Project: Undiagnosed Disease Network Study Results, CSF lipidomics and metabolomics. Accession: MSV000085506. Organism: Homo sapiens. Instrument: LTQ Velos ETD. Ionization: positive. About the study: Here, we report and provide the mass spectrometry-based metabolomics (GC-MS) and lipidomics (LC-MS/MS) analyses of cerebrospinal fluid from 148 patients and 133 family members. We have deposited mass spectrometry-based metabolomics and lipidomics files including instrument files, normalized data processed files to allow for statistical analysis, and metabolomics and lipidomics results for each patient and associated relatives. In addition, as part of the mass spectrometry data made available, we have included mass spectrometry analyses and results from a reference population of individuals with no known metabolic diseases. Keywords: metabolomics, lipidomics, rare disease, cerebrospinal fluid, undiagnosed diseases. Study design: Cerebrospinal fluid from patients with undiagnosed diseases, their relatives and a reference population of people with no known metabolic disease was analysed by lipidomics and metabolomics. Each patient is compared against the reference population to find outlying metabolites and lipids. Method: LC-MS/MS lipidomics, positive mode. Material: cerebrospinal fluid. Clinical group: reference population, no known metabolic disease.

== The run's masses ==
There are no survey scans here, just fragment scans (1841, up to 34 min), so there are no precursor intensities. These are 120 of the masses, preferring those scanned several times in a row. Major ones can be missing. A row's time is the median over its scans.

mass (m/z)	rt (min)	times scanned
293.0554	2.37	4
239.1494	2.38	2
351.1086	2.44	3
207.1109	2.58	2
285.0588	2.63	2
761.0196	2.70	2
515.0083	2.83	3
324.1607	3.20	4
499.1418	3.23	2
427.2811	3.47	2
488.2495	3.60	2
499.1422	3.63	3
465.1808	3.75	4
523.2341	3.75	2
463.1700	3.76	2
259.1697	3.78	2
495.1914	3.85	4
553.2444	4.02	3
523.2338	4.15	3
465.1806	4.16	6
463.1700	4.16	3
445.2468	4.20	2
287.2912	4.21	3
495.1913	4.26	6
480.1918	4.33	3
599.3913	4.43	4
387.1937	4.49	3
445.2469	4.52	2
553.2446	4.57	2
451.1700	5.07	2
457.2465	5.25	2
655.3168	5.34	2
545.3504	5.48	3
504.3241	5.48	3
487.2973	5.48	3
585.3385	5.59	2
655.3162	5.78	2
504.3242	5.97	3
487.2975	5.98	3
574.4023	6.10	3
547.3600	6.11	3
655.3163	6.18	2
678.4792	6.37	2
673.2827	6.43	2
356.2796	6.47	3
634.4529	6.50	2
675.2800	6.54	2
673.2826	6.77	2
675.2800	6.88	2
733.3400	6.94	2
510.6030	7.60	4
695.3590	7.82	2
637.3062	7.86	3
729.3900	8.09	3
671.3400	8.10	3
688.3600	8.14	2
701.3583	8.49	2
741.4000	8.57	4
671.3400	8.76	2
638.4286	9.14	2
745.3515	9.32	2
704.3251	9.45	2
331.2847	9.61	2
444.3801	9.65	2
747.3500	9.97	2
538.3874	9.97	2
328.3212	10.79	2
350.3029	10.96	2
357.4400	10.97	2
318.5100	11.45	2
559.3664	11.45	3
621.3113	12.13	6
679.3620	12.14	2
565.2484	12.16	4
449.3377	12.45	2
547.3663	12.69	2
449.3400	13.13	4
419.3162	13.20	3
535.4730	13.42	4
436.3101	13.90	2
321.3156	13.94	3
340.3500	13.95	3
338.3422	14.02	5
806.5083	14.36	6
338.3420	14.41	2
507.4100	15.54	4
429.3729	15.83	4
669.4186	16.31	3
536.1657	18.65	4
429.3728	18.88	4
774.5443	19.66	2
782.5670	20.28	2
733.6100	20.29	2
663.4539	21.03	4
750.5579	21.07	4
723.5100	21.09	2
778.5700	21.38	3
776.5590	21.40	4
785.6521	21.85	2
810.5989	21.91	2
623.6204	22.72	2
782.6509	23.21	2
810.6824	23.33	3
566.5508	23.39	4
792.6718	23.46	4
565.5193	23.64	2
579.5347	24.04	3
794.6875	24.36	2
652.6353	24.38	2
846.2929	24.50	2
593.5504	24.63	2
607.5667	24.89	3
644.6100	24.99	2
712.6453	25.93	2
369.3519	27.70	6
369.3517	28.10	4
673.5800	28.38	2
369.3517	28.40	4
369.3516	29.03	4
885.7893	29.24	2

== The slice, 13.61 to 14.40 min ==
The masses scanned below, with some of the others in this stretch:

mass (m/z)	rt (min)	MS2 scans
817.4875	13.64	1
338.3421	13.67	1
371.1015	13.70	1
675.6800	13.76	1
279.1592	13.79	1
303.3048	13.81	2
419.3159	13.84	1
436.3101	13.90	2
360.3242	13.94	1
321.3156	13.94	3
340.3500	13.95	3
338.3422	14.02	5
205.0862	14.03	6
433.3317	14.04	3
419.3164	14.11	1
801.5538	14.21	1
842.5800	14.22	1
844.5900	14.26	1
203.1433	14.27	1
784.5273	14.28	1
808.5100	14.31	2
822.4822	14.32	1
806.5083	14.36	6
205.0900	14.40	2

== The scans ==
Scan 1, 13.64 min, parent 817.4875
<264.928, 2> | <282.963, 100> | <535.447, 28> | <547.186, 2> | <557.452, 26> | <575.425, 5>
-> Likely formula C40H75O13P ([M+Na]+, ion C40H75NaO13P+). Likely class: Glycerophospholipids. A better scan would help confirm this.

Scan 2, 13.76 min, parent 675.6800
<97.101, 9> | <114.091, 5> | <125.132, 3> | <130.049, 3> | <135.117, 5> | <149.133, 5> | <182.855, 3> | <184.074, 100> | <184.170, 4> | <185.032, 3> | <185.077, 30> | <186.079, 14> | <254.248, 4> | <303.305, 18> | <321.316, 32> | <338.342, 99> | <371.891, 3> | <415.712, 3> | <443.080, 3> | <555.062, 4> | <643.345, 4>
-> The ion at 338.342 would be the monomer if this is a proton-bound dimer. Low-mass fragments fit 149.133 C11H17+, 135.117 C10H15+, 97.101 C7H13+.

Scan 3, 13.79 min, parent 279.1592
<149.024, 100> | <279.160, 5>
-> Likely formula C16H22O4 ([M+H]+, ion C16H23O4+). Likely class: Benzene and substituted derivatives.
Fragment ions: 149.024 C8H5O3+; 279.160 C16H23O4+ (precursor)

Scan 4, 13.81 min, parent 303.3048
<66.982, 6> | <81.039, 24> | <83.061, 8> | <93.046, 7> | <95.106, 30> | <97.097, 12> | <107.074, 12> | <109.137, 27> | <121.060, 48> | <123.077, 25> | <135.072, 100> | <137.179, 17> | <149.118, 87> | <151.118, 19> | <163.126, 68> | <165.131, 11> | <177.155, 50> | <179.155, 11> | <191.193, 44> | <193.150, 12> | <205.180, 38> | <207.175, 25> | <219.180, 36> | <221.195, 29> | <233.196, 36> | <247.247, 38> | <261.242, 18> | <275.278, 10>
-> The ion is C22H39+. A better scan would help confirm this. Much of the strong signal is not assigned to this ion.

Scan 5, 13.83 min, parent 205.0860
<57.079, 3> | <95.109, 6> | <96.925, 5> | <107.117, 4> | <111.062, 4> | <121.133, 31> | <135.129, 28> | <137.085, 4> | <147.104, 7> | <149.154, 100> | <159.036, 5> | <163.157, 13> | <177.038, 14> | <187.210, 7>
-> The ion is C12H13O3+. A better scan would help confirm this. Much of the strong signal is not assigned to this ion.

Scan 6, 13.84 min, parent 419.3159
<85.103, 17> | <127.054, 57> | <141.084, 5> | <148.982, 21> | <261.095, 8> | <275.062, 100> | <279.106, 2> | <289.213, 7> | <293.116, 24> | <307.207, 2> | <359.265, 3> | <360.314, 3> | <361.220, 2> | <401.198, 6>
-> The ion is C26H43O4+. A better scan would help confirm this. Much of the strong signal is not assigned to this ion.

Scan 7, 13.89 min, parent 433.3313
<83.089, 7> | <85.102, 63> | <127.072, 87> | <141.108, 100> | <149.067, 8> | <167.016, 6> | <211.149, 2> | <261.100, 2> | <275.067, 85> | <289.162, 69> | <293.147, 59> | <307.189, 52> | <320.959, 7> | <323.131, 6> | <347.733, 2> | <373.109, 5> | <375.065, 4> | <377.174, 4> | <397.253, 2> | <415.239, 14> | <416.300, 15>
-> Best ion formula, uncertain: C27H45O4+. A better scan would help confirm this. Much of the strong signal is not assigned to this ion.

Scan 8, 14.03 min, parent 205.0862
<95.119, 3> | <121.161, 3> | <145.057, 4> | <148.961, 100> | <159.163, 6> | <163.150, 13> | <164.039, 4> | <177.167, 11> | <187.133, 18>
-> The ion is C12H13O3+. A better scan would help confirm this. Much of the strong signal is not assigned to this ion.

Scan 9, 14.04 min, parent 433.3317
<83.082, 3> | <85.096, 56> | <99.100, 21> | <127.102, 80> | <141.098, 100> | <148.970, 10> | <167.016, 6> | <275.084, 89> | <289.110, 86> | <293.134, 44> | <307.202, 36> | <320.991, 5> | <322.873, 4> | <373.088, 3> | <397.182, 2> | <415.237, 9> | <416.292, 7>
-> Best ion formula, uncertain: C27H45O4+. A better scan would help confirm this. Much of the strong signal is not assigned to this ion.

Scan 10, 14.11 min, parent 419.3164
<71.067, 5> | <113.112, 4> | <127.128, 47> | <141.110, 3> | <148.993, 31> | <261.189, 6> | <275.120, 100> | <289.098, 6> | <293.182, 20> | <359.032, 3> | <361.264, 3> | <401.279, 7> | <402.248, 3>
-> The ion is C26H43O4+. A better scan would help confirm this. Much of the strong signal is not assigned to this ion.

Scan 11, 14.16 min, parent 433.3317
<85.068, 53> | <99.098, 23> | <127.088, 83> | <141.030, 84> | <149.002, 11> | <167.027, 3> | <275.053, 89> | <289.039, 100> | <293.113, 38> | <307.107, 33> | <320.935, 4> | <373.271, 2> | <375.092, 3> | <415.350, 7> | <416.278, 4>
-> Best ion formula, uncertain: C27H45O4+. A better scan would help confirm this. Much of the strong signal is not assigned to this ion.

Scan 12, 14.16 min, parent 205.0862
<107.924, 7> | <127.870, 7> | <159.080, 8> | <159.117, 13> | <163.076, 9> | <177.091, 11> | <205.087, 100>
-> The ion is C12H13O3+.

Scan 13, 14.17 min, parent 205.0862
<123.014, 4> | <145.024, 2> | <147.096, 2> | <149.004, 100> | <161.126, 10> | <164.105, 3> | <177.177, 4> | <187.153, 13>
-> Best ion formula, uncertain: C12H13O3+. A better scan would help confirm this. Much of the strong signal is not assigned to this ion.

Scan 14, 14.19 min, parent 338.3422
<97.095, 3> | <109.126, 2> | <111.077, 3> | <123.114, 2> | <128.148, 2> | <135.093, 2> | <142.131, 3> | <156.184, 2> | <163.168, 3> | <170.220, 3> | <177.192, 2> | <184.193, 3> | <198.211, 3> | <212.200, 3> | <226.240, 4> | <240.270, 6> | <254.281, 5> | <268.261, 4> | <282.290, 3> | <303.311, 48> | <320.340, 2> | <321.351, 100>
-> The ion is C22H44NO+. A better scan would help confirm this. Much of the strong signal is not assigned to this ion.

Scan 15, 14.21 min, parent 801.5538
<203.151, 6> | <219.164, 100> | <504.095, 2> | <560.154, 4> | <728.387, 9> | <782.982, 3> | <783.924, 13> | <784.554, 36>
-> Best ion formula, uncertain: C48H73N4O6+. A better scan would help confirm this. Much of the strong signal is not assigned to this ion.

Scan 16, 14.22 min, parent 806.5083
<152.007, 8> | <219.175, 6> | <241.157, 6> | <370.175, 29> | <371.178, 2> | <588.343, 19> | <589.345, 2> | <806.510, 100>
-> Tentatively CC(C)Cc1cc(Cn2c(=O)n(Cc3cc(CC(C)C)c(O)c(C(C)(C)C)c3)c(=O)n(Cc3cc(CC(C)C)c(O)c(C(C)(C)C)c3)c2=O)cc(C(C)(C)C)c1O or a related isomer (C48H69N3O6, [M+Na]+). Likely class: Benzene and substituted derivatives.
Fragment ions: 152.007 C3H3N3NaO3+; 219.175 C15H23O+; 241.157 C15H22NaO+; 370.175 C18H25N3NaO4+; 806.510 C48H69N3NaO6+ (precursor)

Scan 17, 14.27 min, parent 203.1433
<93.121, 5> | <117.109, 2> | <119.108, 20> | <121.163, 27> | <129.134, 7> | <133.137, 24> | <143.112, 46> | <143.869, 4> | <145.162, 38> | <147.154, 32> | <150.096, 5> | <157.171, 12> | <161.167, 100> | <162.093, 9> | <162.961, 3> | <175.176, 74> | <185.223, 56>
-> Best ion formula, uncertain: C14H19O+. A better scan would help confirm this. Much of the strong signal is not assigned to this ion.

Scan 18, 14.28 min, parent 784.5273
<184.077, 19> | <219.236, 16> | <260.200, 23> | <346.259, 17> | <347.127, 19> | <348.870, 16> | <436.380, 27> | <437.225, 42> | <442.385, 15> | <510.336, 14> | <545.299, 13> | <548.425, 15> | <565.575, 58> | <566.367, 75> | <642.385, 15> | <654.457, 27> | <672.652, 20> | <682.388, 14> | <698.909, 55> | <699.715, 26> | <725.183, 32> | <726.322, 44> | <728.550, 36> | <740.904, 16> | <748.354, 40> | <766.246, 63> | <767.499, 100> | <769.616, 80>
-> Best ion formula, uncertain: C48H70N3O6+. Another ion of the same compound would help confirm this.

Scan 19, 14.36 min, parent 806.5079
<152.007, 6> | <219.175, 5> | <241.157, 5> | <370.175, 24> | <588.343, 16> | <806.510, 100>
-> Tentatively CC(C)Cc1cc(Cn2c(=O)n(Cc3cc(CC(C)C)c(O)c(C(C)(C)C)c3)c(=O)n(Cc3cc(CC(C)C)c(O)c(C(C)(C)C)c3)c2=O)cc(C(C)(C)C)c1O or a related isomer (C48H69N3O6, [M+Na]+). Likely class: Benzene and substituted derivatives.
Fragment ions: 152.007 C3H3N3NaO3+; 219.175 C15H23O+; 241.157 C15H22NaO+; 370.175 C18H25N3NaO4+; 806.510 C48H69N3NaO6+ (precursor)

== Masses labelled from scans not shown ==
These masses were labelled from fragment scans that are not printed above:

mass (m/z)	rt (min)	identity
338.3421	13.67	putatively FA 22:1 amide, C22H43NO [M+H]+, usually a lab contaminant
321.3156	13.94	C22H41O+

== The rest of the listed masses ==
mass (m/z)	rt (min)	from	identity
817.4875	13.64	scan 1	probably C40H75O13P [M+Na]+
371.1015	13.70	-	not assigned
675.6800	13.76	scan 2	not assigned
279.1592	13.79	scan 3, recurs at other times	probably C16H22O4 [M+H]+ (perhaps background, or a peak's tail)
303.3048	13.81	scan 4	probably C22H39+ (the spectrum may be mixed)
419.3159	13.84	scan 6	probably C26H43O4+ (the spectrum may be mixed)
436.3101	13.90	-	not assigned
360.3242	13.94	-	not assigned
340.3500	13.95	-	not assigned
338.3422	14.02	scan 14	probably C22H44NO+ (the spectrum may be mixed)
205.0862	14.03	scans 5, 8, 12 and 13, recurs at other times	probably C12H13O3+ (the spectrum may be mixed) (perhaps background, or a peak's tail)
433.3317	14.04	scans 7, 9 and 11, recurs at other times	tentatively C27H45O4+ (the spectrum may be mixed) (perhaps background, or a peak's tail)
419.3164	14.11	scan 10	probably C26H43O4+ (the spectrum may be mixed)
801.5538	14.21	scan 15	tentatively C48H73N4O6+ (the spectrum may be mixed)
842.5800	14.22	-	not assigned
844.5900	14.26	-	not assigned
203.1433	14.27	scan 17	tentatively C14H19O+ (the spectrum may be mixed)
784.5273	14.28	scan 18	tentatively C48H70N3O6+
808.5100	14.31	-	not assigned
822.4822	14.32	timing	probably [M+K]+ of the molecule that gives 806.5083 (C48H69N3O6), usually a lab contaminant
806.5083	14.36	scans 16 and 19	tentatively CC(C)Cc1cc(Cn2c(=O)n(Cc3cc(CC(C)C)c(O)c(C(C)(C)C)c3)c(=O)n(Cc3cc(CC(C)C)c(O)c(C(C)(C)C)c3)c2=O)cc(C(C)(C)C)c1O or an isomer, C48H69N3O6 [M+Na]+, usually a lab contaminant
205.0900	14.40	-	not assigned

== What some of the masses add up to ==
- At 14.36 min, 2 masses probably come from one molecule, tentatively CC(C)Cc1cc(Cn2c(=O)n(Cc3cc(CC(C)C)c(O)c(C(C)(C)C)c3)c(=O)n(Cc3cc(CC(C)C)c(O)c(C(C)(C)C)c3)c2=O)cc(C(C)(C)C)c1O or an isomer (C48H69N3O6), usually a lab contaminant: 806.5083 [M+Na]+ and 822.4822 [M+K]+.